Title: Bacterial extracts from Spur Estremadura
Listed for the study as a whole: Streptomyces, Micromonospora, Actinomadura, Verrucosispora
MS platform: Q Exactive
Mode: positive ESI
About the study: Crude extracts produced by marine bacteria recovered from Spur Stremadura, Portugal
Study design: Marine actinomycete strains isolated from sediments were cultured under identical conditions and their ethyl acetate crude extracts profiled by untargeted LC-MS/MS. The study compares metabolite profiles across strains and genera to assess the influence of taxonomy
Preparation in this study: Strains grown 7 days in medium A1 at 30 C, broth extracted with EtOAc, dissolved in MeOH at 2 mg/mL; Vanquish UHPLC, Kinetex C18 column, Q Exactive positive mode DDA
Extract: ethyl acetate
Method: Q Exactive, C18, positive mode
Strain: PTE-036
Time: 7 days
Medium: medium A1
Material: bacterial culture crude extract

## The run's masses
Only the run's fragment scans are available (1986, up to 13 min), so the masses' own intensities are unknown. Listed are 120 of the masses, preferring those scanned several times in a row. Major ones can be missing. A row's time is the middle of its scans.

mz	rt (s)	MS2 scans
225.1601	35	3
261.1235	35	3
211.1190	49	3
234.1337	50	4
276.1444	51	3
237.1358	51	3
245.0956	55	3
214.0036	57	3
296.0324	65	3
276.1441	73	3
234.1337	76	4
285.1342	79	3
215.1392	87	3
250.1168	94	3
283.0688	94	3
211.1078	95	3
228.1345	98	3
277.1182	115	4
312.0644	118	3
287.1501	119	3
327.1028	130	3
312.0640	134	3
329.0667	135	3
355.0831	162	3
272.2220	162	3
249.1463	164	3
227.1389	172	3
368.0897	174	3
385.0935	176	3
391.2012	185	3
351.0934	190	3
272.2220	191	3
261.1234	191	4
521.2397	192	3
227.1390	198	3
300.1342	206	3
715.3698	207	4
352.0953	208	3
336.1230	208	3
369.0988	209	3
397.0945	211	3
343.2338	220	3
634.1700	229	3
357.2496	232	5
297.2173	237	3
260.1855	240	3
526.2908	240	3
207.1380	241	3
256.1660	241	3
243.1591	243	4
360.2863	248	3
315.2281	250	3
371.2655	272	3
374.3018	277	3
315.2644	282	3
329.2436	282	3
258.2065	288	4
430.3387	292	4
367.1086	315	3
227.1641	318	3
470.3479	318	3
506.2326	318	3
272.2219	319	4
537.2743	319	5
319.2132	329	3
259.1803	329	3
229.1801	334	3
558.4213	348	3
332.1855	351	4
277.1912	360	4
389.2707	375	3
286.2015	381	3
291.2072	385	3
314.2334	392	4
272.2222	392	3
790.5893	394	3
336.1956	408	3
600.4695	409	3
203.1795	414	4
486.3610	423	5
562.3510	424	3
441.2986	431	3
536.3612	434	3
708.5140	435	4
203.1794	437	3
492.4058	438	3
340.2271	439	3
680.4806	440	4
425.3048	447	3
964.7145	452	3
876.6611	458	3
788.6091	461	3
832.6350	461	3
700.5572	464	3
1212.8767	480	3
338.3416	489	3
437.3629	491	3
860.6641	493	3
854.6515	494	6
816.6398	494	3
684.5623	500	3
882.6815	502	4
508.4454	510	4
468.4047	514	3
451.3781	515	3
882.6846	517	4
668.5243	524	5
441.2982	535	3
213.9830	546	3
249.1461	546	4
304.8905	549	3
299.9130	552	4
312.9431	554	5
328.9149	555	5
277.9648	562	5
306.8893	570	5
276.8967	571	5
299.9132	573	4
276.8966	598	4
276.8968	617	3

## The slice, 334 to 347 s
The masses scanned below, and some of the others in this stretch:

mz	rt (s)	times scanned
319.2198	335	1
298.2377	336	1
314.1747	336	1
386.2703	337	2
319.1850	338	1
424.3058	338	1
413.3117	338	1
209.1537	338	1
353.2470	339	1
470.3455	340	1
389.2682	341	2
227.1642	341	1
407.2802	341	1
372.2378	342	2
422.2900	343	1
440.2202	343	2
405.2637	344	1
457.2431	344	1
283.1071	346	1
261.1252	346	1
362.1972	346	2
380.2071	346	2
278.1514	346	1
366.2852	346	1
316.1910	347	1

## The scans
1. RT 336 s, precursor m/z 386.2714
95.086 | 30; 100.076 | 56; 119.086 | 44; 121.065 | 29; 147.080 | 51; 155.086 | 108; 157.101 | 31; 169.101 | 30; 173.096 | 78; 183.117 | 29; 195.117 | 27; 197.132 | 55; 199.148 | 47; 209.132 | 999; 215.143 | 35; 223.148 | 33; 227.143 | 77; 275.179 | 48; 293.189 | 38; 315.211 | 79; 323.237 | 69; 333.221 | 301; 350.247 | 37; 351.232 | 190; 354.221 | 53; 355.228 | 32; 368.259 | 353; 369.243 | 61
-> Fragments with one fitting formula: 155.086 C12H11+, 100.076 C5H10NO+.

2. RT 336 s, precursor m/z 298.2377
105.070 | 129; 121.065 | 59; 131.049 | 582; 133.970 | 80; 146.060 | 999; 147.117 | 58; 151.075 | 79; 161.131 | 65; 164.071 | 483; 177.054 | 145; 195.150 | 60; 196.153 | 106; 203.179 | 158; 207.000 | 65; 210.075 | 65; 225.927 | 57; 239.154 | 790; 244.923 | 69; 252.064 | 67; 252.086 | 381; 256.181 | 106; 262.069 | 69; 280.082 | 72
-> Best ion formula, uncertain: C17H32NO3+.

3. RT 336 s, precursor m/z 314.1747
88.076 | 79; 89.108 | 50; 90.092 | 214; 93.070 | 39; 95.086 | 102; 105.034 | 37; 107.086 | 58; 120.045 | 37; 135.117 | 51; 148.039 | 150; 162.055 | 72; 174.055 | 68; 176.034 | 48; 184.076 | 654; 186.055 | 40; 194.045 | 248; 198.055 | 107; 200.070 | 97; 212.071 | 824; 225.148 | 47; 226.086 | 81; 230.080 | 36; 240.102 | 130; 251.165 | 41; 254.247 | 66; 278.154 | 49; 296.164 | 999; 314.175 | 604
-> Precursor ion composition C19H24NO3+; no structure assigned.
Assigned peaks:
  314.175 precursor
  296.164 C19H22NO2+ loss of H2O
  278.154 C19H20NO+ loss of 2 H2O
  240.102 C15H14NO2+ loss of C4H10O
  226.086 C14H12NO2+ loss of C5H12O
  225.148 C13H21O3+ loss of C6H3N
  212.071 C13H10NO2+
  200.070 C12H10NO2+
  198.055 C12H8NO2+
  184.076 C12H10NO+
  176.034 C9H6NO3+
  174.055 C10H8NO2+
  162.055 C9H8NO2+
  148.039 C8H6NO2+
  135.117 C10H15+
  107.086 C8H11+
  95.086 C7H11+
  90.092 C4H12NO+
  88.076 C4H10NO+

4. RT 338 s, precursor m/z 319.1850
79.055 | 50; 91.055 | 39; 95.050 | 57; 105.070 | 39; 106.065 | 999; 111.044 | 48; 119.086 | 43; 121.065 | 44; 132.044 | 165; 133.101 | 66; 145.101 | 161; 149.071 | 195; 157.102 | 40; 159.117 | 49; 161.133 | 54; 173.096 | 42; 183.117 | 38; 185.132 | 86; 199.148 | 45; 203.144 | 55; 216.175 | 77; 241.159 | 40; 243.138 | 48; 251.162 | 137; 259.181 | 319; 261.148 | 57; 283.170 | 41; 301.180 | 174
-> Fragments with one fitting formula: 161.133 C12H17+, 145.101 C11H13+, 133.101 C10H13+, 106.065 C7H8N+, 95.050 C6H7O+, 79.055 C6H7+.

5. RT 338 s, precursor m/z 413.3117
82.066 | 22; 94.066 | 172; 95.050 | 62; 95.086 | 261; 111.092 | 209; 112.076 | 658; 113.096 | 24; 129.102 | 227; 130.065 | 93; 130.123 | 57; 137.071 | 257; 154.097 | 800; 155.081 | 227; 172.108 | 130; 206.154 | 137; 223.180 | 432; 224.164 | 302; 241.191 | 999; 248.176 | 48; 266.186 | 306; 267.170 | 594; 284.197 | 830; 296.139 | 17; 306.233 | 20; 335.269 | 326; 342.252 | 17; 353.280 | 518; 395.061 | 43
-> Best ion formula, uncertain: C21H41N4O4+.
Assigned peaks:
  353.280 C20H37N2O3+ loss of CH4N2O
  335.269 C20H35N2O2+ loss of CH6N2O2
  284.197 C14H26N3O3+
  267.170 C14H23N2O3+
  266.186 C14H24N3O2+
  241.191 C13H25N2O2+
  224.164 C13H22NO2+
  223.180 C13H23N2O+
  206.154 C13H20NO+
  172.108 C7H14N3O2+
  155.081 C7H11N2O2+
  154.097 C7H12N3O+
  137.071 C7H9N2O+
  130.123 C7H16NO+
  130.065 C9H8N+
  129.102 C6H13N2O+
  112.076 C6H10NO+
  111.092 C6H11N2+
  95.086 C7H11+
  95.050 C6H7O+
  94.066 C6H8N+

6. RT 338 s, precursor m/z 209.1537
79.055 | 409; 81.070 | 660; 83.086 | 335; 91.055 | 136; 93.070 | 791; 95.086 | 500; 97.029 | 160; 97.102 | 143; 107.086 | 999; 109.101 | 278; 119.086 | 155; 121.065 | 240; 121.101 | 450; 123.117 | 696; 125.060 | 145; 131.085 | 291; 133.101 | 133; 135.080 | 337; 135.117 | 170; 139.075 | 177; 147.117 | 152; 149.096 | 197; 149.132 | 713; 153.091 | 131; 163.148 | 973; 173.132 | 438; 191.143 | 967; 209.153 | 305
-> The ion is C13H21O2+.
Assigned peaks:
  209.153 precursor
  191.143 C13H19O+ loss of H2O
  173.132 C13H17+ loss of 2 H2O
  163.148 C12H19+ loss of CH2O2
  153.091 C9H13O2+ loss of C4H8
  149.132 C11H17+ loss of C2H4O2
  149.096 C10H13O+ loss of C3H8O
  147.117 C11H15+ loss of C2H6O2
  139.075 C8H11O2+ loss of C5H10
  135.117 C10H15+ loss of C3H6O2
  135.080 C9H11O+ loss of C4H10O
  133.101 C10H13+ loss of C3H8O2
  131.085 C10H11+
  125.060 C7H9O2+ loss of C6H12
  123.117 C9H15+ loss of C4H6O2
  121.101 C9H13+ loss of C4H8O2
  121.065 C8H9O+ loss of C5H12O
  119.086 C9H11+ loss of C4H10O2
  109.101 C8H13+
  107.086 C8H11+
  97.102 C7H13+
  97.029 C5H5O2+
  95.086 C7H11+
  93.070 C7H9+
  91.055 C7H7+
  83.086 C6H11+
  81.070 C6H9+
  79.055 C6H7+

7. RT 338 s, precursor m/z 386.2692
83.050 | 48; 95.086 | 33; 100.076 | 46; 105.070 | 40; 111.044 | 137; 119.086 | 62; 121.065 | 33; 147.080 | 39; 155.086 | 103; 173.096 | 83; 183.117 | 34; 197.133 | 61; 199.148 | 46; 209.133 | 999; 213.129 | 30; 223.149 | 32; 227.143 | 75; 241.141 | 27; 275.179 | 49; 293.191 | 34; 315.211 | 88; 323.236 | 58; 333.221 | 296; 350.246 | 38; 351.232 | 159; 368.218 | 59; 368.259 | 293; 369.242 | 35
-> The ion is C24H36NO3+. Likely class: Steroids and steroid derivatives.
Assigned peaks:
  368.259 C24H34NO2+ loss of H2O
  351.232 C24H31O2+ loss of H2O + NH3
  333.221 C24H29O+ loss of 2 H2O + NH3
  323.236 C23H31O+ loss of CH5NO2
  315.211 C24H27+
  275.179 C21H23+
  227.143 C16H19O+
  209.133 C16H17+
  199.148 C15H19+
  197.133 C15H17+
  173.096 C12H13O+
  155.086 C12H11+
  119.086 C9H11+
  111.044 C6H7O2+
  105.070 C8H9+
  100.076 C5H10NO+
  83.050 C5H7O+

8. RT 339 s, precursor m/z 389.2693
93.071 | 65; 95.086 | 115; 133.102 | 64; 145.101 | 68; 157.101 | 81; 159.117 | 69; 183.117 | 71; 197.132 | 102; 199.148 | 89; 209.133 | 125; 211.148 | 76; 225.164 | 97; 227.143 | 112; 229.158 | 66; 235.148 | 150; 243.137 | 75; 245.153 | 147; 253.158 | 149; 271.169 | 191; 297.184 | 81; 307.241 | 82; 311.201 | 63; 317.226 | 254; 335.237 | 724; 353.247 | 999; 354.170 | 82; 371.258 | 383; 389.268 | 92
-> The ion is C24H37O4+. Likely class: Steroids and steroid derivatives.
Assigned peaks:
  389.268 precursor
  371.258 C24H35O3+ loss of H2O
  353.247 C24H33O2+ loss of 2 H2O
  335.237 C24H31O+ loss of 3 H2O
  317.226 C24H29+
  311.201 C21H27O2+
  307.241 C23H31+
  271.169 C18H23O2+
  245.153 C16H21O2+
  243.137 C16H19O2+
  229.158 C16H21O+
  227.143 C16H19O+
  225.164 C17H21+
  211.148 C16H19+
  209.133 C16H17+
  199.148 C15H19+
  197.132 C15H17+
  183.117 C14H15+
  159.117 C12H15+
  157.101 C12H13+
  145.101 C11H13+
  133.102 C10H13+
  95.086 C7H11+
  93.071 C7H9+

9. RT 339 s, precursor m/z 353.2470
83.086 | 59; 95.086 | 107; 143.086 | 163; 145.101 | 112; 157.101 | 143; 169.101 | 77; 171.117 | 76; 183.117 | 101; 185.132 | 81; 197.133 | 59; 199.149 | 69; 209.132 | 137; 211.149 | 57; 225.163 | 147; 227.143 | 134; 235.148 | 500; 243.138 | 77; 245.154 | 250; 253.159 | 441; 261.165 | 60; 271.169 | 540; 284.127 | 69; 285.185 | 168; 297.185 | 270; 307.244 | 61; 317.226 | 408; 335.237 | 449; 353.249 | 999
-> The ion is C24H33O2+. Likely class: Steroids and steroid derivatives.
Assigned peaks:
  353.249 precursor
  335.237 C24H31O+ loss of H2O
  317.226 C24H29+ loss of 2 H2O
  297.185 C20H25O2+ loss of C4H8
  285.185 C19H25O2+ loss of C5H8
  271.169 C18H23O2+ loss of C6H10
  253.159 C18H21O+
  245.154 C16H21O2+
  243.138 C16H19O2+
  235.148 C18H19+
  227.143 C16H19O+
  225.163 C17H21+
  211.149 C16H19+
  209.132 C16H17+
  199.149 C15H19+
  197.133 C15H17+
  185.132 C14H17+
  183.117 C14H15+
  171.117 C13H15+
  169.101 C13H13+
  157.101 C12H13+
  145.101 C11H13+
  143.086 C11H11+
  95.086 C7H11+
  83.086 C6H11+

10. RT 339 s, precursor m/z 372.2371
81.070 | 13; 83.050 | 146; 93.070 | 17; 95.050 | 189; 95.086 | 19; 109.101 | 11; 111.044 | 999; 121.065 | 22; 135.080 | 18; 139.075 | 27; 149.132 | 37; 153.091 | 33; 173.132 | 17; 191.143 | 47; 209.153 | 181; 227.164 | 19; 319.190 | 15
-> Likely formula C19H30O6 ([M+NH4]+, ion C19H34NO6+).
Assigned peaks:
  209.153 C13H21O2+
  191.143 C13H19O+
  111.044 C6H7O2+
  95.050 C6H7O+
  83.050 C5H7O+

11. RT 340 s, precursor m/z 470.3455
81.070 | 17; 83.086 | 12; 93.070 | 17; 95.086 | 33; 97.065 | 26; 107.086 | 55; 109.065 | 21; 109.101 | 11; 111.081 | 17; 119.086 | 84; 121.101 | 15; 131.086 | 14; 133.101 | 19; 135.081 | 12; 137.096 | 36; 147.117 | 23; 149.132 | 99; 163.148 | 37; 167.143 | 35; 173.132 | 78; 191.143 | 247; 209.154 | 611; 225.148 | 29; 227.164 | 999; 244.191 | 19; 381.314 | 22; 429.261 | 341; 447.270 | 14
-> Fragments with one fitting formula: 173.132 C13H17+, 149.132 C11H17+, 119.086 C9H11+, 107.086 C8H11+.

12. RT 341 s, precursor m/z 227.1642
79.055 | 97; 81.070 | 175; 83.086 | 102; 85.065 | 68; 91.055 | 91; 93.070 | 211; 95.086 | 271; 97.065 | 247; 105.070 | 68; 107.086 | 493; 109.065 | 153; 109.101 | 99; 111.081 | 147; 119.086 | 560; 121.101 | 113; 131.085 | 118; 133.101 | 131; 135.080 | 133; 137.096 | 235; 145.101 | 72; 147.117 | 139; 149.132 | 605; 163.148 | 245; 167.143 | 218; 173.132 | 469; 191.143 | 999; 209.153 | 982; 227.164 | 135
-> The ion is C13H23O3+.
Assigned peaks:
  227.164 precursor
  209.153 C13H21O2+ loss of H2O
  191.143 C13H19O+ loss of 2 H2O
  173.132 C13H17+ loss of 3 H2O
  167.143 C11H19O+ loss of C2H4O2
  163.148 C12H19+ loss of CH2O2 + H2O
  149.132 C11H17+ loss of C2H6O3
  147.117 C11H15+
  145.101 C11H13+
  137.096 C9H13O+ loss of C4H10O2
  133.101 C10H13+
  131.085 C10H11+
  121.101 C9H13+
  119.086 C9H11+
  111.081 C7H11O+
  109.101 C8H13+
  109.065 C7H9O+
  107.086 C8H11+
  105.070 C8H9+
  97.065 C6H9O+
  95.086 C7H11+
  93.070 C7H9+
  91.055 C7H7+
  85.065 C5H9O+
  83.086 C6H11+
  81.070 C6H9+
  79.055 C6H7+

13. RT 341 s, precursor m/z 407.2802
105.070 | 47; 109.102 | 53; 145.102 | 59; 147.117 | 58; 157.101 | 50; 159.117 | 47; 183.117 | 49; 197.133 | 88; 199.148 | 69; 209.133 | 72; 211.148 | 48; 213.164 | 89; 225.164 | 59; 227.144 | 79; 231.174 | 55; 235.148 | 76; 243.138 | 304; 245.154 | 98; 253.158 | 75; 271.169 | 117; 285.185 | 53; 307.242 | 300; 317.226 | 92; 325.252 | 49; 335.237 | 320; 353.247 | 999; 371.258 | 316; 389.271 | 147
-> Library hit: 3-alpha-7-beta-12-keto; C24H38O5; [M+H]+; CC(CCC(=O)O)C1CCC2C3C(O)CC4CC(O)CCC4(C)C3CC(=O)C12C. No standard was run, so an isomer is possible. Compound class: Steroids and steroid derivatives.
Assigned peaks:
  371.258 C24H35O3+ loss of 2 H2O
  353.247 C24H33O2+ loss of 3 H2O
  335.237 C24H31O+
  325.252 C23H33O+
  317.226 C24H29+
  307.242 C23H31+
  245.154 C16H21O2+
  231.174 C16H23O+
  213.164 C16H21+
  211.148 C16H19+
  209.133 C16H17+
  199.148 C15H19+
  197.133 C15H17+
  183.117 C14H15+
  159.117 C12H15+
  157.101 C12H13+
  147.117 C11H15+
  145.102 C11H13+
  109.102 C8H13+
  105.070 C8H9+

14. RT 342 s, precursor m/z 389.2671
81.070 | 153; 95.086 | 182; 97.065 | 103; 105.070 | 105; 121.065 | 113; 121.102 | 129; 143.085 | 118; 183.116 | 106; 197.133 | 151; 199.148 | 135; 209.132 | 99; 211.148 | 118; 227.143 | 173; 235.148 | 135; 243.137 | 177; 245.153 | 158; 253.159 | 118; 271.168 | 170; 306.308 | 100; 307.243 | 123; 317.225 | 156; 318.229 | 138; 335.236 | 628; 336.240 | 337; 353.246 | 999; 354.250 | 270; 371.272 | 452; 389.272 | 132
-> Appears at about the same time as scan 13, and together they fit one molecule, C24H38O5, as [M+H]+ there and [M+H-H2O]+ here. Going by this scan only: Losses from the precursor: 2 H2O to 353.246, 3 H2O to 335.236. Fragments with one fitting formula: 143.085 C11H11+, 121.102 C9H13+, 121.065 C8H9O+, 105.070 C8H9+, 97.065 C6H9O+, 95.086 C7H11+, 81.070 C6H9+.

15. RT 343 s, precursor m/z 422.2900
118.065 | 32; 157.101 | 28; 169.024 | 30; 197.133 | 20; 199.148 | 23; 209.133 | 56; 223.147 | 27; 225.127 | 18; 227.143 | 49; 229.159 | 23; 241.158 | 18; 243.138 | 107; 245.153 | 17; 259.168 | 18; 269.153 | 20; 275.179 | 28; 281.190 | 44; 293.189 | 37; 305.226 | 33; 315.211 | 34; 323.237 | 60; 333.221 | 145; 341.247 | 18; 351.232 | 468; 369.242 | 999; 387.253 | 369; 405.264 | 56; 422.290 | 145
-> Tentatively 3a-7,12-diketo-cholanic-acid, CC(CCC(=O)O)C1CCC2C3C(=O)CC4CC(O)CCC4(C)C3CC(=O)C12C or a related isomer (C24H36O5, [M+NH4]+). Likely class: Steroids and steroid derivatives.
Structure candidates for C24H36O5 [M+NH4]+, most likely first:
  3a-7,12-diketo-cholanic-acid, CC(CCC(=O)O)C1CCC2C3C(=O)CC4CC(O)CCC4(C)C3CC(=O)C12C, p=0.46
  none of these, p=0.54
Assigned peaks:
  422.290 precursor
  405.264 C24H37O5+ loss of NH3
  387.253 C24H35O4+ loss of H2O + NH3
  369.242 C24H33O3+ loss of 2 H2O + NH3
  351.232 C24H31O2+
  333.221 C24H29O+
  323.237 C23H31O+
  227.143 C16H19O+
  209.133 C16H17+

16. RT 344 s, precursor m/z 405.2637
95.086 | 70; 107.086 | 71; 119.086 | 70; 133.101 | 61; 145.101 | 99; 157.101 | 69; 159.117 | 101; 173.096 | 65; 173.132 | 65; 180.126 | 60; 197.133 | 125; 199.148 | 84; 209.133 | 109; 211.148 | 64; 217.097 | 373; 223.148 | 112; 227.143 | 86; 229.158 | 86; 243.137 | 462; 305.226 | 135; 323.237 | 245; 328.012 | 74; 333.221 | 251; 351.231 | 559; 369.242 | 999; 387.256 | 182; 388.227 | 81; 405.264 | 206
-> Appears at about the same time as scan 15, and the two masses fit one molecule, C24H36O5, as [M+NH4]+ there and [M+H]+ here. So this ion is probably C24H37O5+.
Assigned peaks:
  405.264 precursor
  369.242 C24H33O3+ loss of 2 H2O
  351.231 C24H31O2+ loss of 3 H2O
  333.221 C24H29O+
  323.237 C23H31O+
  305.226 C23H29+
  243.137 C16H19O2+
  229.158 C16H21O+
  227.143 C16H19O+
  211.148 C16H19+
  209.133 C16H17+
  199.148 C15H19+
  197.133 C15H17+
  173.132 C13H17+
  173.096 C12H13O+
  159.117 C12H15+
  157.101 C12H13+
  145.101 C11H13+
  133.101 C10H13+
  119.086 C9H11+
  107.086 C8H11+
  95.086 C7H11+

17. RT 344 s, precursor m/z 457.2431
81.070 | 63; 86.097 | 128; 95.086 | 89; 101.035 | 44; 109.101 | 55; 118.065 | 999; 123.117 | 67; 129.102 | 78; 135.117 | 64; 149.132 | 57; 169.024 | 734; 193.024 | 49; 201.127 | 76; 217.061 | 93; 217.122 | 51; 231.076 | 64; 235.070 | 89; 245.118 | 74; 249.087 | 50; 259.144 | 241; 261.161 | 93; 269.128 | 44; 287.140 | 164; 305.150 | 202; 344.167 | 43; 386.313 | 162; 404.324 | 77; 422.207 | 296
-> Losses from the precursor: H2O + NH3 to 422.207. Fragments with one fitting formula: 169.024 C6H5N2O4+, 149.132 C11H17+, 135.117 C10H15+, 129.102 C6H13N2O+, 123.117 C9H15+, 118.065 C8H8N+, 109.101 C8H13+, 95.086 C7H11+, 86.097 C5H12N+, 81.070 C6H9+.

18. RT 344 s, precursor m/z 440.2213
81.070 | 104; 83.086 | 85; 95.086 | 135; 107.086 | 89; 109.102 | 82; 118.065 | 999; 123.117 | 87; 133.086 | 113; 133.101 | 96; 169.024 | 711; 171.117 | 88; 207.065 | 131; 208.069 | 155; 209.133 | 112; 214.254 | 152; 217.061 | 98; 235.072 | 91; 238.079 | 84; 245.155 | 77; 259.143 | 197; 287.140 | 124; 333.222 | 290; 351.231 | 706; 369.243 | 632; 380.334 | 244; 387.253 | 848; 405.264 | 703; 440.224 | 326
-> Fragments with one fitting formula: 171.117 C13H15+, 169.024 C6H5N2O4+, 133.101 C10H13+, 133.086 C6H13O3+, 123.117 C9H15+, 118.065 C8H8N+, 109.102 C8H13+, 107.086 C8H11+, 95.086 C7H11+, 83.086 C6H11+, 81.070 C6H9+.

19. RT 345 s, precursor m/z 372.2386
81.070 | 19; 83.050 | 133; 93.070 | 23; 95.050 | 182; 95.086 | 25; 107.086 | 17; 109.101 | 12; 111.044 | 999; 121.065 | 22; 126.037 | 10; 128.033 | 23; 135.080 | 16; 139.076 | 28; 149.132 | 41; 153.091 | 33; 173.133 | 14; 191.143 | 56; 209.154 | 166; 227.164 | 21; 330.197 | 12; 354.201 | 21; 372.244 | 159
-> Likely formula C19H30O6 ([M+NH4]+, ion C19H34NO6+).
Assigned peaks:
  209.154 C13H21O2+
  191.143 C13H19O+
  149.132 C11H17+
  111.044 C6H7O2+
  95.050 C6H7O+
  83.050 C5H7O+

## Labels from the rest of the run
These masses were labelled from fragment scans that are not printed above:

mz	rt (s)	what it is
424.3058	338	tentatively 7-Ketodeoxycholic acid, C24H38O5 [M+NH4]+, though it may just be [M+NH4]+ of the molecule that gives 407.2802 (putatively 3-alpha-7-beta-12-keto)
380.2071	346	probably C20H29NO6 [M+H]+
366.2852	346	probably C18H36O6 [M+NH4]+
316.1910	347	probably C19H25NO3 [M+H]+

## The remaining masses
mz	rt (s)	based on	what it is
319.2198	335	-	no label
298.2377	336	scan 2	tentatively C17H32NO3+
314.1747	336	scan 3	C19H24NO3+
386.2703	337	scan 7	C24H36NO3+
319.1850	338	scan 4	no label
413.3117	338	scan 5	tentatively C21H41N4O4+
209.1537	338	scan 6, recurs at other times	C13H21O2+ (perhaps background, or a peak's tail)
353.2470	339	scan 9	C24H33O2+
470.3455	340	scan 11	no label
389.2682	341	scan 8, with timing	probably [M+H-H2O]+ of the molecule that gives 407.2802 (putatively 3-alpha-7-beta-12-keto)
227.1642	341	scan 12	C13H23O3+
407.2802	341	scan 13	putatively 3-alpha-7-beta-12-keto, C24H38O5 [M+H]+
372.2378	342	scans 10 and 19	probably C19H30O6 [M+NH4]+
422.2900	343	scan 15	tentatively 3a-7,12-diketo-cholanic-acid or an isomer, C24H36O5 [M+NH4]+
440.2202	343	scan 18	no label
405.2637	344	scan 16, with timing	probably [M+H]+ of the molecule that gives 422.2900 (tentatively 3a-7,12-diketo-cholanic-acid or an isomer)
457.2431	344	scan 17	no label
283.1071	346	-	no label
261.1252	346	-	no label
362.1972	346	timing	probably [M+H-H2O]+ of the molecule that gives 380.2071 (C20H29NO6)
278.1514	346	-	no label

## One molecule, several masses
- At 341 s, 2 masses probably come from one molecule, putatively 3-alpha-7-beta-12-keto (C24H38O5): 407.2802 [M+H]+ and 389.2682 [M+H-H2O]+.
- At 343 s, 2 masses probably come from one molecule, tentatively 3a-7,12-diketo-cholanic-acid or an isomer (C24H36O5): 422.2900 [M+NH4]+ and 405.2637 [M+H]+.
- At 346 s, 2 masses probably come from one molecule, C20H29NO6: 380.2071 [M+H]+ and 362.1972 [M+H-H2O]+.